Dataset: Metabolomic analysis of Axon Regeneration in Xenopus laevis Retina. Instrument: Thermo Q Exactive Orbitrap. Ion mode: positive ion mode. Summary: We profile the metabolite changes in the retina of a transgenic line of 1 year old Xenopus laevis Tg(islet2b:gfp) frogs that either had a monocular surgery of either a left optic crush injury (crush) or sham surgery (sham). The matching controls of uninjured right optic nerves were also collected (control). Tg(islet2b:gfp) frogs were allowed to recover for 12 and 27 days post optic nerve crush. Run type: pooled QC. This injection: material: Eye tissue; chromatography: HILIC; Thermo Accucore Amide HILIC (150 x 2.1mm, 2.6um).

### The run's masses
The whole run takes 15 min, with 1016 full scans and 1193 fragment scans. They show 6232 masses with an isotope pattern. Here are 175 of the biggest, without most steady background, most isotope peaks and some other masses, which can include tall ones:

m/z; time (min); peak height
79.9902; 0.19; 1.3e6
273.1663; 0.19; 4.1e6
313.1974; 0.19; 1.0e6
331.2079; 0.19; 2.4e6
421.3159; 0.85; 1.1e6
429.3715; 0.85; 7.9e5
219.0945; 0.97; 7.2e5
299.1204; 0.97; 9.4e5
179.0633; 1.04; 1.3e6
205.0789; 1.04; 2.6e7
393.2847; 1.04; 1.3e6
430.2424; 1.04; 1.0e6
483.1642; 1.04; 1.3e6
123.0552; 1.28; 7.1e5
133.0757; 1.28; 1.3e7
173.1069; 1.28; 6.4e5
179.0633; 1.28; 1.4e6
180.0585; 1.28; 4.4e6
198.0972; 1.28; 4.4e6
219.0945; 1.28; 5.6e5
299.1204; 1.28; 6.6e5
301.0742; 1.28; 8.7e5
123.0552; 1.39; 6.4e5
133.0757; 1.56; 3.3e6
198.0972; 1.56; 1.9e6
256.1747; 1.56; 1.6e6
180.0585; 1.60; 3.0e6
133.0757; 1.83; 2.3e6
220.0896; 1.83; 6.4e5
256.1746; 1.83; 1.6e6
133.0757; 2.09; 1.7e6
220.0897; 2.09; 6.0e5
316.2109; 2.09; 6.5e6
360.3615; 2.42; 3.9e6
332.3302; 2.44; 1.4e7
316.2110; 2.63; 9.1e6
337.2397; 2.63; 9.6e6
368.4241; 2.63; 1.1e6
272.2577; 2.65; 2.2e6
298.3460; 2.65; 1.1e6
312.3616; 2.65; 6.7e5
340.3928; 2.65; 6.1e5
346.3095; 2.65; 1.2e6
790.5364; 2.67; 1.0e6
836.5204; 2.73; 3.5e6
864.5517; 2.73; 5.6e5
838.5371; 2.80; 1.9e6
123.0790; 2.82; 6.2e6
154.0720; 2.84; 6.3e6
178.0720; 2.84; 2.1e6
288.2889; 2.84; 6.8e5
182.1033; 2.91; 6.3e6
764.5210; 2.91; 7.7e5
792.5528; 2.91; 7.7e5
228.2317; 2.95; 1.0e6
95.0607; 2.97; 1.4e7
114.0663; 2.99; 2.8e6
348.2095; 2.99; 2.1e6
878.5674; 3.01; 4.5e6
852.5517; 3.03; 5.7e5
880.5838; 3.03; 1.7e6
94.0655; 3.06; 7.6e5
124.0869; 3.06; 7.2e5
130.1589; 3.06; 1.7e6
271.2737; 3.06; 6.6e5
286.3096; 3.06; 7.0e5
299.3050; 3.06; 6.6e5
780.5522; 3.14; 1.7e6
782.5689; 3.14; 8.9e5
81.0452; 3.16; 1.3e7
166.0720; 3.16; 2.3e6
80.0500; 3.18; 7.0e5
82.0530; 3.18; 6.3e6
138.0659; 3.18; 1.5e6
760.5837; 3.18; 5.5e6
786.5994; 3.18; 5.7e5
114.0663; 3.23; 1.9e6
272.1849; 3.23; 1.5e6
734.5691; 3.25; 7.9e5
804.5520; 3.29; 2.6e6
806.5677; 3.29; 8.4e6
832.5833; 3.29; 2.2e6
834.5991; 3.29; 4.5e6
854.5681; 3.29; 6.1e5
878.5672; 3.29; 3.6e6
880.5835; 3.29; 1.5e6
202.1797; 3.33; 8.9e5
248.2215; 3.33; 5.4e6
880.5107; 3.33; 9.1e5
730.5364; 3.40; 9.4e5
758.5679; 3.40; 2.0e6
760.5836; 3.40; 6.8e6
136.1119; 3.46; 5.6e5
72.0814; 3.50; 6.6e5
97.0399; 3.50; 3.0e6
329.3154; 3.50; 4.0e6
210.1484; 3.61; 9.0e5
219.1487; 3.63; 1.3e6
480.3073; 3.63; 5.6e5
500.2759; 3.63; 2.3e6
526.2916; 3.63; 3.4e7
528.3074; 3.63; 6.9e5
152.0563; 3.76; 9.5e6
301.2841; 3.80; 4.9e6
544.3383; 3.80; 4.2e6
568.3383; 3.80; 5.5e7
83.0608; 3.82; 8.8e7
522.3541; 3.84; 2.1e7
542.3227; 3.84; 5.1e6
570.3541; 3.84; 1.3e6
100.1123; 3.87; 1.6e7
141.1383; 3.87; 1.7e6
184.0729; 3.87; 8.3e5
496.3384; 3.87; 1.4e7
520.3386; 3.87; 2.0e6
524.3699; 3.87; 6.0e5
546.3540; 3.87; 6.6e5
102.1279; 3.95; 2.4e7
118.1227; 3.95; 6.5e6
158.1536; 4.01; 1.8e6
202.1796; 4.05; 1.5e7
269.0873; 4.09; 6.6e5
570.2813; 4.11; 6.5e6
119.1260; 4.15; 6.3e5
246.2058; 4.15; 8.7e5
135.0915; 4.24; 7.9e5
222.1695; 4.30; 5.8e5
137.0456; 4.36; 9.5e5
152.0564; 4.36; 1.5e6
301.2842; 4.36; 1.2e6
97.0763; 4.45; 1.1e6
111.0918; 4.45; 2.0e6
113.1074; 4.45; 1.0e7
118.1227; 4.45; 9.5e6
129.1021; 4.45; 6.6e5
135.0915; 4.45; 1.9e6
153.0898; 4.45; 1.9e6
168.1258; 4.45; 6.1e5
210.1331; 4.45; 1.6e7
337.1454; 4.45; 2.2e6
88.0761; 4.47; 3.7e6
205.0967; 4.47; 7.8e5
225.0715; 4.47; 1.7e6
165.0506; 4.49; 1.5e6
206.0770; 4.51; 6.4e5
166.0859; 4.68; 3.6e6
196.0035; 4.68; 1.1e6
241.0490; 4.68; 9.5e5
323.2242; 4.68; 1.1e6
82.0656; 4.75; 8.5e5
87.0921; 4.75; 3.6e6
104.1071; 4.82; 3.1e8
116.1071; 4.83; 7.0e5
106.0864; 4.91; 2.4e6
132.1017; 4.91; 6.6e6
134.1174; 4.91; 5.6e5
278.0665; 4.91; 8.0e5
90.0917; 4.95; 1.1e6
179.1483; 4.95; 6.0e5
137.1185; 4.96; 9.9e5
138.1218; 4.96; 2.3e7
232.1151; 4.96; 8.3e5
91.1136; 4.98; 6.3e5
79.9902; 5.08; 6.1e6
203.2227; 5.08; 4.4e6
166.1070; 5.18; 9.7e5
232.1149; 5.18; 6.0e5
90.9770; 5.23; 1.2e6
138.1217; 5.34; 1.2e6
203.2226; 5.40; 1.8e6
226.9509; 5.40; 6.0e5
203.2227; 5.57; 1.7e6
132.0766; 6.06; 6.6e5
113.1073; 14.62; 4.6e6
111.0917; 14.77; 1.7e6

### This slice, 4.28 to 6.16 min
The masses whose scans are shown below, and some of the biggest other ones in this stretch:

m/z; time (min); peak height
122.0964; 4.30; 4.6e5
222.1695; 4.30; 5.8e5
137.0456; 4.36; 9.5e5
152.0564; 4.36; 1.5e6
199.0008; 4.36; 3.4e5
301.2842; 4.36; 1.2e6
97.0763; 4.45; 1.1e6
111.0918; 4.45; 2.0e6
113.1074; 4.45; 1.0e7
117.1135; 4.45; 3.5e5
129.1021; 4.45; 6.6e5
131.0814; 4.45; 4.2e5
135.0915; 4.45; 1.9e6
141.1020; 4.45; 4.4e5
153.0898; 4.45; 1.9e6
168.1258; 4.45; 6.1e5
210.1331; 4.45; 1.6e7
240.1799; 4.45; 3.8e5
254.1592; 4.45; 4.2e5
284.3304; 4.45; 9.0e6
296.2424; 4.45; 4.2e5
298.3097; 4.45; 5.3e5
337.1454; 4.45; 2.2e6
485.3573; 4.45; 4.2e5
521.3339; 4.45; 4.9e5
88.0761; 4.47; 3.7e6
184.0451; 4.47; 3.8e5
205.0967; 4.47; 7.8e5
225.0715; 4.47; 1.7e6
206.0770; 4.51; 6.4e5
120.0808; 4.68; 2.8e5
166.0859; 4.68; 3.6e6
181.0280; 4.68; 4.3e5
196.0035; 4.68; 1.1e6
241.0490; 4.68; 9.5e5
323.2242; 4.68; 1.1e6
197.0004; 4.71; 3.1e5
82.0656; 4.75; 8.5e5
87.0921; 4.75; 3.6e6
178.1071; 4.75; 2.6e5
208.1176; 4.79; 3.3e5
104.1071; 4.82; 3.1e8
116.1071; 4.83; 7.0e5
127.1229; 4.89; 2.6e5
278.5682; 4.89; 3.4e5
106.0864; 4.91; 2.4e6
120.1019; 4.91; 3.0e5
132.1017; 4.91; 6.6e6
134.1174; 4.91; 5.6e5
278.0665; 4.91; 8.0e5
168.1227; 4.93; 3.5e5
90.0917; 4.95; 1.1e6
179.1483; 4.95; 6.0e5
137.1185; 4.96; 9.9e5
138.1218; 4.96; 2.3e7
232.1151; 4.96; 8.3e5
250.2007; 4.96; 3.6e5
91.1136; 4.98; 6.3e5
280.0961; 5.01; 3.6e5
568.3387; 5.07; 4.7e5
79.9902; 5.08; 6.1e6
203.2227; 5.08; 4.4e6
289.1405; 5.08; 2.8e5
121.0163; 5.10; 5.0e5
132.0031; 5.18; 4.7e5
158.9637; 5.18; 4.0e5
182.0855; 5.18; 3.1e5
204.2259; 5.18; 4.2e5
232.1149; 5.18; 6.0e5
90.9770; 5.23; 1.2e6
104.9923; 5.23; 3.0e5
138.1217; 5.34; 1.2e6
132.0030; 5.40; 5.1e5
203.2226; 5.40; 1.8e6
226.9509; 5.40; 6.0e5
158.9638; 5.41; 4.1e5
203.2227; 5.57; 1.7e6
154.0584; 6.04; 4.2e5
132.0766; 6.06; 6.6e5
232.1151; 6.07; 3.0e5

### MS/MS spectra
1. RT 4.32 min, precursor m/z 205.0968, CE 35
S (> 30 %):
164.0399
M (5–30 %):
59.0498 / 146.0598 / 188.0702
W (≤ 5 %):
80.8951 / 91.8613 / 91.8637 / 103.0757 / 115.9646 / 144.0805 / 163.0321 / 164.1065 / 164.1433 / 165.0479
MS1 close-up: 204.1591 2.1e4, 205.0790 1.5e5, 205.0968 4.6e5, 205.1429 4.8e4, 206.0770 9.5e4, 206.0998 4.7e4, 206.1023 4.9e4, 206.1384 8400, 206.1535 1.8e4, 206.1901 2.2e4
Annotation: Best ion formula, uncertain: C11H13N2O2+. This spectrum alone may not be enough to confirm it. Some main peaks are unassigned, so the spectrum may be mixed.

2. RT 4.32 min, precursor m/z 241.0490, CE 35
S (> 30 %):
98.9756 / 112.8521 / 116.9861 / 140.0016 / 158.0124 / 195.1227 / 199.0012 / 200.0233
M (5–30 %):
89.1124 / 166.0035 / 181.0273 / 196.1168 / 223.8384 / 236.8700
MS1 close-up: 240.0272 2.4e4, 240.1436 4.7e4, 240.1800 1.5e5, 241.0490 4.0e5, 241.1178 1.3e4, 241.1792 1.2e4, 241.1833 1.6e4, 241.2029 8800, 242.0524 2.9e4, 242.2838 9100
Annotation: Likely calcium adduct ion: CaC8H13N2O4+. This scan alone may not settle the call.

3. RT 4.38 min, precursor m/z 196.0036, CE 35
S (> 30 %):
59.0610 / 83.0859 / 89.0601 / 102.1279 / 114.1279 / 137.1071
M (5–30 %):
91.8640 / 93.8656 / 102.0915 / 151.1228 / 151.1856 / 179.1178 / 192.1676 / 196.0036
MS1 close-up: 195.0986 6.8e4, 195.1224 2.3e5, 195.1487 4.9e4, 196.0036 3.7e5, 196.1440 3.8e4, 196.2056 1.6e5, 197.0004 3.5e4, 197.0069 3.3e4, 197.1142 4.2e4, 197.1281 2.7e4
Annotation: Likely inorganic or metal-containing ion. This scan alone may not settle the call. The spectrum may be mixed.

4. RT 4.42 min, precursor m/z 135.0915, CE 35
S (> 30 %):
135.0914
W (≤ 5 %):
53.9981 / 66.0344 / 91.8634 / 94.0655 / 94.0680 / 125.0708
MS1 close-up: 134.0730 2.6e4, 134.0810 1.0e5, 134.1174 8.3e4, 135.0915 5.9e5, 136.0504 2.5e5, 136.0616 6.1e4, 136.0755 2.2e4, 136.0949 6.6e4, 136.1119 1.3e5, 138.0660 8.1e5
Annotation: Small ions: 94.0655 C6H8N+, 66.0344 C4H4N+.

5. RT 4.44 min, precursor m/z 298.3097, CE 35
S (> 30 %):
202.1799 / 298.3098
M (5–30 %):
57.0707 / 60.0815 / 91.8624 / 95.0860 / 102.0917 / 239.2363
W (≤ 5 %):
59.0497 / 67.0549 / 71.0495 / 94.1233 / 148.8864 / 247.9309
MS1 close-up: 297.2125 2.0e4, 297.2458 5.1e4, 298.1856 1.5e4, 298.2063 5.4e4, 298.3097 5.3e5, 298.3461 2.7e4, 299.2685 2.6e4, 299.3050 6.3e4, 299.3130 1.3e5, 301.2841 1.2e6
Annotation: The ion is C19H40NO+.

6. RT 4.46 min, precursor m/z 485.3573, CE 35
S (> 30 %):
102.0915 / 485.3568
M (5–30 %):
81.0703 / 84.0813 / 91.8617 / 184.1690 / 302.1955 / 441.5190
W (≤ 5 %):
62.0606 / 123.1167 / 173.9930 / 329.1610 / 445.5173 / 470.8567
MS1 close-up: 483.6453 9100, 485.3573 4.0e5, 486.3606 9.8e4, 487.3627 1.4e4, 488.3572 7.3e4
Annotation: [M+H]+ of C26H48N2O6; a weak lead is CC1(C)CC(OC(=O)CCC(=O)OC2CC(C)(C)N(CCO)C(C)(C)C2)CC(C)(C)N1CCO or something close to it. This scan alone may not settle the call.
Ranked candidates for C26H48N2O6 [M+H]+:
CC1(C)CC(OC(=O)CCC(=O)OC2CC(C)(C)N(CCO)C(C)(C)C2)CC(C)(C)N1CCO: 0.36
CCON1C(C)(C)CC(OC(=O)CCC(=O)OC2CC(C)(C)N(OCC)C(C)(C)C2)CC1(C)C: 0.03
CC1(C)CC(O)CC(C)(C)N1CCOC(=O)CCC(=O)OC1CC(C)(C)N(CCO)C(C)(C)C1 (in silico): 0.03
CC(O)N1C(C)(C)CC(OC(=O)CCC(=O)OC2CC(C)(C)N(C(C)O)C(C)(C)C2)CC1(C)C: 0.03
other: 0.55
Peak formulas, by exact mass:
m/z 62.0606 C2H8NO+
m/z 81.0703 C6H9+
m/z 84.0813 C5H10N+
m/z 102.0915 C5H12NO+
m/z 123.1167 C9H15+
m/z 184.1690 C11H22NO+
m/z 485.3568 precursor

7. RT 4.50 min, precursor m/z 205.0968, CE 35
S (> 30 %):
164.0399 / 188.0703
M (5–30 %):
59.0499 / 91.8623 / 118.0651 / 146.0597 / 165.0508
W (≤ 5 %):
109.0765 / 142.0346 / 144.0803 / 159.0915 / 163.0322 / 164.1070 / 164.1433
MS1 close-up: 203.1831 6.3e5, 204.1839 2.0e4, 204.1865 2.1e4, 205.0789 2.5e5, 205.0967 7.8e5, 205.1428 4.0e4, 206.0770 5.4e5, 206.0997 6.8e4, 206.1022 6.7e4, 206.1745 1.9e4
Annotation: The ion is C11H13N2O2+.

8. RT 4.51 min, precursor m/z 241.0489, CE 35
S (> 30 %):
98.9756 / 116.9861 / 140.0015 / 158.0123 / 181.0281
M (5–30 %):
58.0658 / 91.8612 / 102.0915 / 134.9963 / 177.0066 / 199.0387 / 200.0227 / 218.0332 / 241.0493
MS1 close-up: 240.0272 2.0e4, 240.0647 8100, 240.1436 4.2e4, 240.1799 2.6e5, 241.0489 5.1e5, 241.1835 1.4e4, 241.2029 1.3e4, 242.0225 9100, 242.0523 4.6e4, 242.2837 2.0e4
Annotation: Likely calcium adduct ion: CaC8H13N2O4+.

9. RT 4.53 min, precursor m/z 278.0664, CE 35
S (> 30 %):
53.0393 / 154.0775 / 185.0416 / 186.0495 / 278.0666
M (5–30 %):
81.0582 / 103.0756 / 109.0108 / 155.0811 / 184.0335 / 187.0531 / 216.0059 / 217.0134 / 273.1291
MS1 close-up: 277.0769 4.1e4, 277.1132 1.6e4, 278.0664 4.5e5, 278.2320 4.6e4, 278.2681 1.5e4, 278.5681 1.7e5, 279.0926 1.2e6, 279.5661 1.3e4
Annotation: No confident match or formula.

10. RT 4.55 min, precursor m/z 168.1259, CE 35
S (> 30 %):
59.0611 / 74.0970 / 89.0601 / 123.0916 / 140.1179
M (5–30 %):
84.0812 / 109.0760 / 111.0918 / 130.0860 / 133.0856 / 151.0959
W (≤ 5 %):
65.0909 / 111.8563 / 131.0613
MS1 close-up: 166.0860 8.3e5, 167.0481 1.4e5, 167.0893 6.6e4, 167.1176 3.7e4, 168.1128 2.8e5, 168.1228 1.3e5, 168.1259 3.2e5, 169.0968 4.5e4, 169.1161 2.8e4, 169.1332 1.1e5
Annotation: Small ions: 123.0916 C7H11N2+, 111.0918 C6H11N2+, 109.0760 C6H9N2+, 74.0970 C4H12N+. The spectrum may be mixed.

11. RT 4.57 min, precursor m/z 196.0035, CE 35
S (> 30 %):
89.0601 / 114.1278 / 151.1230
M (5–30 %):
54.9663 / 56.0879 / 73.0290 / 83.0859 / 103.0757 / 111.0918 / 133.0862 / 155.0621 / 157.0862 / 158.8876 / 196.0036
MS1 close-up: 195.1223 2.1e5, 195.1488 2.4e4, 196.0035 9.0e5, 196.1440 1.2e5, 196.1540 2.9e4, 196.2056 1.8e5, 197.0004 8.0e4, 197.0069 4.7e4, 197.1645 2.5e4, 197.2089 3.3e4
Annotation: Likely inorganic or metal-containing ion. This scan alone may not settle the call.

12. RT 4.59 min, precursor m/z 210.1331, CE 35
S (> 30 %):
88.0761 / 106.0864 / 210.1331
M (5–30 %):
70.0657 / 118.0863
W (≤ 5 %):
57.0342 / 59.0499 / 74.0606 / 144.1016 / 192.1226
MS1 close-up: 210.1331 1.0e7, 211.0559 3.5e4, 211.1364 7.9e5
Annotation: Likely bis-tris, OCCN(CCO)C(CO)(CO)CO (C8H19NO5, [M+H]+).
Ranked candidates for C8H19NO5 [M+H]+:
bis-tris, OCCN(CCO)C(CO)(CO)CO: 0.87
other: 0.13
Peak formulas, by exact mass:
m/z 57.0342 C3H5O+
m/z 70.0657 C4H8N+
m/z 88.0761 C4H10NO+ loss of C4H10O4
m/z 106.0864 C4H12NO2+ loss of C4H8O3
m/z 118.0863 C5H12NO2+ loss of C3H8O3
m/z 210.1331 precursor

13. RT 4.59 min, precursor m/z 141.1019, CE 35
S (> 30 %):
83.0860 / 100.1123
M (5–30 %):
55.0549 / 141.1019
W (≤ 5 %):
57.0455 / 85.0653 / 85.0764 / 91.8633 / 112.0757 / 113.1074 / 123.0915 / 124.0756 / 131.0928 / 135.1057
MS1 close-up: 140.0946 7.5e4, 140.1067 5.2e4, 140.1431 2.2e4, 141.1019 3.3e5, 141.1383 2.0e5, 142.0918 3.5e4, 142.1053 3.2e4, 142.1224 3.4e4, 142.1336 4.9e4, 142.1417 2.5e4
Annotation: Best ion formula, uncertain: C7H13N2O+. Some main peaks are unassigned, so the spectrum may be mixed.

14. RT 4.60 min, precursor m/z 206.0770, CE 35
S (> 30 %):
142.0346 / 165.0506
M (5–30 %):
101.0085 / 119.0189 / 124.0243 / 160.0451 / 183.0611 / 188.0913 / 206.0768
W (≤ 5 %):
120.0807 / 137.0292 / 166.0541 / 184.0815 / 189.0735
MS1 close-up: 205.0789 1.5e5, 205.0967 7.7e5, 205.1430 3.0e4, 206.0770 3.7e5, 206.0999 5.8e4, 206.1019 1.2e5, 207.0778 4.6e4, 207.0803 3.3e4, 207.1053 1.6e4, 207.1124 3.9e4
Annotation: Likely magnesium adduct ion: MgC8H12N3O2+.

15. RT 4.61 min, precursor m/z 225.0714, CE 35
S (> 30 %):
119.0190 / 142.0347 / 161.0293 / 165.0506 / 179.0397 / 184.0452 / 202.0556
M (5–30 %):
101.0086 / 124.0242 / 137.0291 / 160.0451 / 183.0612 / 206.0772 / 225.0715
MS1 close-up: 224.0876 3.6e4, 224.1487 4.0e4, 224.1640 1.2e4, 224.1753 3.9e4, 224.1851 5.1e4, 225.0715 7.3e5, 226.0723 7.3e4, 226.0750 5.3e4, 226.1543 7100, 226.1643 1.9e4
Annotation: Neutral losses: C2H2O to 183.0612, C2H4O2 to 165.0506.

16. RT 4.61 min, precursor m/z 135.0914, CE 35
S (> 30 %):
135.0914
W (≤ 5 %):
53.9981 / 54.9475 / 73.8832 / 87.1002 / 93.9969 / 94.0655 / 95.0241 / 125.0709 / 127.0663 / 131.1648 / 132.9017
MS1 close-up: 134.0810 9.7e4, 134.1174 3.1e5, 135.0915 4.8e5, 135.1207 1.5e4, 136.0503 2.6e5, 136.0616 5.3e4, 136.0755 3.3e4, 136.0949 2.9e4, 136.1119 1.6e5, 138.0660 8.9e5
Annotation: Small ions: 94.0655 C6H8N+.

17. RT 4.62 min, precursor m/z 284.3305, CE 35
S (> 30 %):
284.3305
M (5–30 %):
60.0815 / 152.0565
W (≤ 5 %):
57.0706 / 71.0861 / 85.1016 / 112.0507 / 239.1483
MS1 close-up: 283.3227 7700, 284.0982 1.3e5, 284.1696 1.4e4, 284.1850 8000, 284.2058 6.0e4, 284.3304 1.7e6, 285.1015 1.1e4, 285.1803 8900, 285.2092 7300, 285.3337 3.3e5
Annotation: [M]+ of C19H42N; a weak lead is cetrimonium, CCCCCCCCCCCCCCCC[N+](C)(C)C or something close to it.

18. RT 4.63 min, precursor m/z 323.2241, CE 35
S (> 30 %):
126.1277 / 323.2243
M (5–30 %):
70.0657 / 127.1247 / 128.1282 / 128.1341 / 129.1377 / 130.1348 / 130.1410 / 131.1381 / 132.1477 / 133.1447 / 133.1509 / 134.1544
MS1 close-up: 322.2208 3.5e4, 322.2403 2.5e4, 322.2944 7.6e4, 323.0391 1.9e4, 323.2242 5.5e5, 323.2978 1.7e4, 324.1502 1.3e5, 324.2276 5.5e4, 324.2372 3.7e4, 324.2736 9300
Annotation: Small ions: 133.1447 C5H17N4+, 126.1277 C8H16N+, 70.0657 C4H8N+.

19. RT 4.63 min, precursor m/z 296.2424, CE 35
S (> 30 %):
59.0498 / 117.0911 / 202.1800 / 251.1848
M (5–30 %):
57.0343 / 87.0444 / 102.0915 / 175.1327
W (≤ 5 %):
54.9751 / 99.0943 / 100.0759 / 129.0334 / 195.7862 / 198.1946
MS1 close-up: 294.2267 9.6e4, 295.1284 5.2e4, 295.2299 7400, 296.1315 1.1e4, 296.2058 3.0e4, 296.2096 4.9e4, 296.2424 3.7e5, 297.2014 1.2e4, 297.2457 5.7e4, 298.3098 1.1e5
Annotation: Best ion formula, uncertain: C14H34NO5+.
Peak formulas, by exact mass:
m/z 57.0343 C3H5O+
m/z 59.0498 C3H7O+
m/z 87.0444 C4H7O2+
m/z 117.0911 C6H13O2+
m/z 202.1800 C11H24NO2+

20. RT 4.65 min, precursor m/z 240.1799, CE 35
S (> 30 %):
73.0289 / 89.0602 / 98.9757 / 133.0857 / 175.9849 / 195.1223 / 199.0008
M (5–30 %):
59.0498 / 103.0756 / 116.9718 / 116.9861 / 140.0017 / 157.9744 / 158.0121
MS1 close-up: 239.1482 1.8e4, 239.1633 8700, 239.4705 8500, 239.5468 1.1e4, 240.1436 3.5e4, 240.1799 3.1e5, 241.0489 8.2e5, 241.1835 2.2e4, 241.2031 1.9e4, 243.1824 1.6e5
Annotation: C10H26NO5+; most likely C10H22O5 as [M+NH4]+. No structure assigned. Some main peaks are unassigned, so the spectrum may be mixed.

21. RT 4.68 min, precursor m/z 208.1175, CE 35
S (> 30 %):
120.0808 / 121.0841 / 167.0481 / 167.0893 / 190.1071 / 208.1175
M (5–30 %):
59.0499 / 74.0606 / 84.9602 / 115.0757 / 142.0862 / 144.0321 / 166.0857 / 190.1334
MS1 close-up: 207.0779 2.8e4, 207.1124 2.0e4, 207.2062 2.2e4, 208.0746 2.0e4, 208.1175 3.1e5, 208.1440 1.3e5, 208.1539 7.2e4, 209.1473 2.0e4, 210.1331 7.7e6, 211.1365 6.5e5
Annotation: Best ion formula, uncertain: C8H18NO5+. This spectrum alone may not be enough to confirm it. Some main peaks are unassigned, so the spectrum may be mixed.

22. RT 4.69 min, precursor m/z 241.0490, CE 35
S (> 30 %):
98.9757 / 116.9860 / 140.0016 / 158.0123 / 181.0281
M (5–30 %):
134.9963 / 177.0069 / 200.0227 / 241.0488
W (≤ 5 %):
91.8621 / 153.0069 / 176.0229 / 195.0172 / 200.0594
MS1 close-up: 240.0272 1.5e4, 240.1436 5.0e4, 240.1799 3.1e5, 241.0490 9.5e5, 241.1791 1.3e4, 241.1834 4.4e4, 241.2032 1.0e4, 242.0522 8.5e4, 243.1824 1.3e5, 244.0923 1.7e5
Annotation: Likely calcium adduct ion: CaC8H13N2O4+.

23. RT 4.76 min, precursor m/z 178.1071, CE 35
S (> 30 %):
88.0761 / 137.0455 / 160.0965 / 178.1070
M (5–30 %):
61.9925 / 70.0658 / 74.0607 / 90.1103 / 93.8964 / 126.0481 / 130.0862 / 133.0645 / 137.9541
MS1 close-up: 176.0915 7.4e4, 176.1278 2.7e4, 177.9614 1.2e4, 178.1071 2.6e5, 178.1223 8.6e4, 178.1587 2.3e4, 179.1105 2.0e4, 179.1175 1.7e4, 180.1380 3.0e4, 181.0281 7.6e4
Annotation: C7H16NO4+; most likely C7H15NO4 as [M+H]+. No structure assigned.
Ranked candidates for C7H15NO4 [M+H]+:
CC(CO)NC(C(=O)O)C(C)O: 0.24
CC(NC(C)(C)C(=O)O)C(O)O: 0.16
CC(O)CNC(C(=O)O)C(C)O: 0.09
other: 0.51
Peak formulas, by exact mass:
m/z 70.0658 C4H8N+ loss of C3H8O4
m/z 74.0607 C3H8NO+ loss of C4H8O3
m/z 88.0761 C4H10NO+ loss of C3H6O3
m/z 130.0862 C6H12NO2+ loss of CH4O2
m/z 160.0965 C7H14NO3+ loss of H2O
m/z 178.1070 precursor

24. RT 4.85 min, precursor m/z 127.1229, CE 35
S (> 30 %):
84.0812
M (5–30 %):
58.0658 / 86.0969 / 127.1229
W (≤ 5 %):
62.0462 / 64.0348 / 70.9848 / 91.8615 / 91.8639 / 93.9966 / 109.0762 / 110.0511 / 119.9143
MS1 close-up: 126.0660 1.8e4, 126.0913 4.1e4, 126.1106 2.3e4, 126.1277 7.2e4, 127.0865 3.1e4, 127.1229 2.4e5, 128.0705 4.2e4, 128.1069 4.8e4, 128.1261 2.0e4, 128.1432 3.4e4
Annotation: The ion is C7H15N2+.
Peak formulas, by exact mass:
m/z 58.0658 C3H8N+ loss of C4H7N
m/z 84.0812 C5H10N+ loss of C2H5N
m/z 86.0969 C5H12N+ loss of C2H3N
m/z 127.1229 precursor

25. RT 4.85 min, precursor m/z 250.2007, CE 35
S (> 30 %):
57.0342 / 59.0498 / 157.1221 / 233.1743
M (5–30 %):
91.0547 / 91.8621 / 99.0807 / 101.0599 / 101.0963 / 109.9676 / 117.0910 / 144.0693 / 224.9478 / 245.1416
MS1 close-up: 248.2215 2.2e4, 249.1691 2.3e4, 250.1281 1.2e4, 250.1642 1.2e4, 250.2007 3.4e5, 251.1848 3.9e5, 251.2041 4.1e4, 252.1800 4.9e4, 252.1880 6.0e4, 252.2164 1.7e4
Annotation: C12H28NO4+; most likely C12H24O4 as [M+NH4]+. No structure assigned.
Peak formulas, by exact mass:
m/z 57.0342 C3H5O+
m/z 59.0498 C3H7O+ loss of C9H21NO3
m/z 91.0547 C7H7+
m/z 99.0807 C6H11O+
m/z 101.0599 C5H9O2+
m/z 101.0963 C6H13O+ loss of C6H15NO3
m/z 117.0910 C6H13O2+ loss of C6H15NO2
m/z 157.1221 C9H17O2+
m/z 233.1743 C12H25O4+ loss of NH3

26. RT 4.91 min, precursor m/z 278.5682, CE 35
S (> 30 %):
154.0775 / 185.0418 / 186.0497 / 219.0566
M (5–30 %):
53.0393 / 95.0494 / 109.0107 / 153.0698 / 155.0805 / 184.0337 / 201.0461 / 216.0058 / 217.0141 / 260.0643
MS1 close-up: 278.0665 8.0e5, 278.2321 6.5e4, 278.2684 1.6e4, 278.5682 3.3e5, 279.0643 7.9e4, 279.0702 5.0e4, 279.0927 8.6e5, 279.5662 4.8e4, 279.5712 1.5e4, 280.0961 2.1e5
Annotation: No confident match or formula. The spectrum may be mixed.

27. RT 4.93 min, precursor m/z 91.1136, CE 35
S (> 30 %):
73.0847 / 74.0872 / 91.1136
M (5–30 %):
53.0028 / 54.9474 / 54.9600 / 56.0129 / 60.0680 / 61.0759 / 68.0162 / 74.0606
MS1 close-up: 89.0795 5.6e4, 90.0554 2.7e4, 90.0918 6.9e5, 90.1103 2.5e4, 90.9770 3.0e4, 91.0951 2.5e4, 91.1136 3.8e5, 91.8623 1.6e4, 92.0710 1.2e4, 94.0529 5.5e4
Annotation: Neutral losses: NH3 to 74.0872.

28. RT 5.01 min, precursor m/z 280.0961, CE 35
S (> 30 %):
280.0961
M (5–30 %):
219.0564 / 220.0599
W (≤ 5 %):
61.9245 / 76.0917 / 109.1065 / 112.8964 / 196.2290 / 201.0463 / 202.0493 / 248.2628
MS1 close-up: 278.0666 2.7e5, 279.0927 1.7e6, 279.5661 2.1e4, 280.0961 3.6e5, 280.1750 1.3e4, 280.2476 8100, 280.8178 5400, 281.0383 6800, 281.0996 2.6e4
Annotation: Likely calcium adduct ion: CaC11H18N3O3+.

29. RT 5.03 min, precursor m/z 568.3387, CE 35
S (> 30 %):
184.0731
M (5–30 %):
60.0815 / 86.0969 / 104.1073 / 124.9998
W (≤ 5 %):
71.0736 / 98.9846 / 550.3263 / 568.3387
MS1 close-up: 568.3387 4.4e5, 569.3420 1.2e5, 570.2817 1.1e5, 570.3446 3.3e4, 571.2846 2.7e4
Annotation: [M+H]+ of LPC 22:6, C30H50NO7P (rule-based lipid annotation).
Peak formulas, by exact mass:
m/z 60.0815 C3H10N+
m/z 86.0969 C5H12N+
m/z 104.1073 C5H14NO+
m/z 124.9998 C2H6O4P+
m/z 184.0731 C5H15NO4P+
m/z 568.3387 precursor

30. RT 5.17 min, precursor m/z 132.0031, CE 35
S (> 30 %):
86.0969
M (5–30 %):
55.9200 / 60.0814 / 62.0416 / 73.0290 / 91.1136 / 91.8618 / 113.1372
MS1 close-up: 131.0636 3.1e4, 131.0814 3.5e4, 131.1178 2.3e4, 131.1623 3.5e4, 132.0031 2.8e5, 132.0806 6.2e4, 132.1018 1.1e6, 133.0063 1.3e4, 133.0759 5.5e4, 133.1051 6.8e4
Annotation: No confident match or formula. The spectrum may be mixed.

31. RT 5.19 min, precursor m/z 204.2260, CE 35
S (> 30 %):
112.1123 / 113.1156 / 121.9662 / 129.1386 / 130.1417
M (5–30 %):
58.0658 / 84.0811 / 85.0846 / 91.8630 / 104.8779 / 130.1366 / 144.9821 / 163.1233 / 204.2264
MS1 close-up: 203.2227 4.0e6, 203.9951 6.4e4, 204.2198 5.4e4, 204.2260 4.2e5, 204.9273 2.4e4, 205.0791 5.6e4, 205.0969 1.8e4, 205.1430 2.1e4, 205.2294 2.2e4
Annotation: The ion is C10H27N4+. What was isolated is the M+1 isotope of that ion.

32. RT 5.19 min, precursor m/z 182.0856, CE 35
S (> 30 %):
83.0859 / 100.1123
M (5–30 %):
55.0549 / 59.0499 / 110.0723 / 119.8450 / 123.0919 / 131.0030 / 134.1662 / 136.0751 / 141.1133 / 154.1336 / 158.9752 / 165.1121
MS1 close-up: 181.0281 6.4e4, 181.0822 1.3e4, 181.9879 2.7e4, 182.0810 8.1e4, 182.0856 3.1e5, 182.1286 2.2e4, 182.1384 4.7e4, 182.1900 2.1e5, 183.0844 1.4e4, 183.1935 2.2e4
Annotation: Small ions: 123.0919 C7H11N2+, 100.1123 C6H14N+. The spectrum may be mixed.

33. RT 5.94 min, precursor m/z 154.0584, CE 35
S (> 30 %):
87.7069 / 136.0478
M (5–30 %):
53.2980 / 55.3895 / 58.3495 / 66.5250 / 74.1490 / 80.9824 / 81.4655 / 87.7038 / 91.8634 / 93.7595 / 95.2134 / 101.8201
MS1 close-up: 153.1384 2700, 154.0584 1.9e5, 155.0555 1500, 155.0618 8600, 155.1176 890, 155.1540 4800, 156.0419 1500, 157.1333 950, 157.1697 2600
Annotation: Best ion formula, uncertain: C4H9N3NaO2+. Some main peaks are unassigned, so the spectrum may be mixed.

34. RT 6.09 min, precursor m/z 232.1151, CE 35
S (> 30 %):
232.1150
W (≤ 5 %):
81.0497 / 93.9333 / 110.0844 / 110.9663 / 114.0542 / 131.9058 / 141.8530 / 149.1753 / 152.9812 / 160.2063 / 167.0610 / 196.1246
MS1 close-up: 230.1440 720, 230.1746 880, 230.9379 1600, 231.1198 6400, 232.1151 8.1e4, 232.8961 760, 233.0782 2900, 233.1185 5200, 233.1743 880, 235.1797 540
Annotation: The ion is C8H19NNaO5+. This ion alone may not settle the call.

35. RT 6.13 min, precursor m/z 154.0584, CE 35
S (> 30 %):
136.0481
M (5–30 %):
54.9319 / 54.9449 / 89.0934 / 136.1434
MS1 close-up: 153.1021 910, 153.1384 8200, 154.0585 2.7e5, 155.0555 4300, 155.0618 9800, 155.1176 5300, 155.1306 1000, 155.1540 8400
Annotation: Best ion formula, uncertain: C4H9N3NaO2+.
Ranked candidates for C4H9N3O2 [M+Na]+:
Creatine, CN(CC(=O)O)C(=N)N: 0.34
other: 0.66
Peak formulas, by exact mass:
m/z 136.0481 C4H7N3NaO+ loss of H2O

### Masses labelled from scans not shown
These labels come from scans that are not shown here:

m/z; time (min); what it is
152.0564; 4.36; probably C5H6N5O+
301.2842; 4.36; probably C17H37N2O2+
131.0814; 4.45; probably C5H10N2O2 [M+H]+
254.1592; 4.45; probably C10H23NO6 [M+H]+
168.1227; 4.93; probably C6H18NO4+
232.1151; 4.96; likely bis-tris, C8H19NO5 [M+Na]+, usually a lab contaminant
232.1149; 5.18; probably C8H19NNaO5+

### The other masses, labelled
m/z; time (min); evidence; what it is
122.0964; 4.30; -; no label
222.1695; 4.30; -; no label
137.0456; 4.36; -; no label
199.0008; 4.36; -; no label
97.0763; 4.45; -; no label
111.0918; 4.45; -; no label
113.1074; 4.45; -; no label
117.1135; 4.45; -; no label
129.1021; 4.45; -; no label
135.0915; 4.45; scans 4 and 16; no label
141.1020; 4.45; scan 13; tentatively C7H13N2O+ (the spectrum may be mixed)
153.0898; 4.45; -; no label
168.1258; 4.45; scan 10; no label
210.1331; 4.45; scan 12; likely bis-tris, C8H19NO5 [M+H]+, usually a lab contaminant
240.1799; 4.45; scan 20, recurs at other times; probably C10H22O5 [M+NH4]+ (the spectrum may be mixed) (perhaps background, or a peak's tail)
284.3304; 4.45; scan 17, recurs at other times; tentatively cetrimonium or an isomer, C19H42N [M]+, usually a lab contaminant (perhaps background, or a peak's tail)
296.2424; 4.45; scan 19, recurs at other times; tentatively C14H34NO5+ (perhaps background, or a peak's tail)
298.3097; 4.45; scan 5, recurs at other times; probably C19H40NO+ (perhaps background, or a peak's tail)
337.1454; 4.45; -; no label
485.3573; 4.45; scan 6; tentatively CC1(C)CC(OC(=O)CCC(=O)OC2CC(C)(C)N(CCO)C(C)(C)C2)CC(C)(C)N1CCO or an isomer, C26H48N2O6 [M+H]+, usually a lab contaminant
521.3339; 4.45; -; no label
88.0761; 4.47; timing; probably an in-source fragment of the molecule that gives 210.1331 (likely bis-tris), usually a lab contaminant
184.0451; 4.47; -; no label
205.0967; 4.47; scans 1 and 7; tentatively C11H13N2O2+ (the spectrum may be mixed)
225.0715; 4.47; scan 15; no label
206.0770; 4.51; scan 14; probably a magnesium adduct ion
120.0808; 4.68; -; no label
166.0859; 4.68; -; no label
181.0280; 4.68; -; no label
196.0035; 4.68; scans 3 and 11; probably an inorganic or metal-containing ion
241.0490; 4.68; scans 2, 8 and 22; probably a calcium adduct ion
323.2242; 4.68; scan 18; no label
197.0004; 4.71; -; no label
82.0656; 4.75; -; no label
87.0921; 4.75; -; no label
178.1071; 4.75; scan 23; probably C7H15NO4 [M+H]+
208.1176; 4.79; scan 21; tentatively C8H18NO5+ (the spectrum may be mixed)
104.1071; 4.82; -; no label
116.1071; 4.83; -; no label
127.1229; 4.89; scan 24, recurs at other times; C7H15N2+ (perhaps background, or a peak's tail)
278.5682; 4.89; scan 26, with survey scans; probably an isotope peak of 278.0665
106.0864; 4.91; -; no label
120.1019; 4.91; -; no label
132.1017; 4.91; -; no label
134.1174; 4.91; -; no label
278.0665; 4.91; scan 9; no label
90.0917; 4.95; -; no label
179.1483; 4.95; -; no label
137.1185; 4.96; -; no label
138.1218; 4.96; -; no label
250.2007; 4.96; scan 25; probably C12H24O4 [M+NH4]+
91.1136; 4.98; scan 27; no label
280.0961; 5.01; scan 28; probably a calcium adduct ion
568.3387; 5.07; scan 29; LPC 22:6, C30H50NO7P [M+H]+
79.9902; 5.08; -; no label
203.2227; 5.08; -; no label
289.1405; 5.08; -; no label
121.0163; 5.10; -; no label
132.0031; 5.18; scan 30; no label
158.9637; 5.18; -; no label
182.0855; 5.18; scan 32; no label
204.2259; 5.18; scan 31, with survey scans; probably an isotope peak of 203.2225
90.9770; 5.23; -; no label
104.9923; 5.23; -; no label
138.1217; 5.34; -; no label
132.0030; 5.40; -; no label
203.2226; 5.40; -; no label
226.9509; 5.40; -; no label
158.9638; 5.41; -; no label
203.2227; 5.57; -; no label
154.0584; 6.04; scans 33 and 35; tentatively C4H9N3NaO2+ (the spectrum may be mixed)
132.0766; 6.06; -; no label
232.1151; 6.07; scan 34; probably C8H19NNaO5+

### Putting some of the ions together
- At 4.45 min, 2 masses probably come from one molecule, likely bis-tris (C8H19NO5), usually a lab contaminant: 210.1331 [M+H]+ and 88.0761 fragment.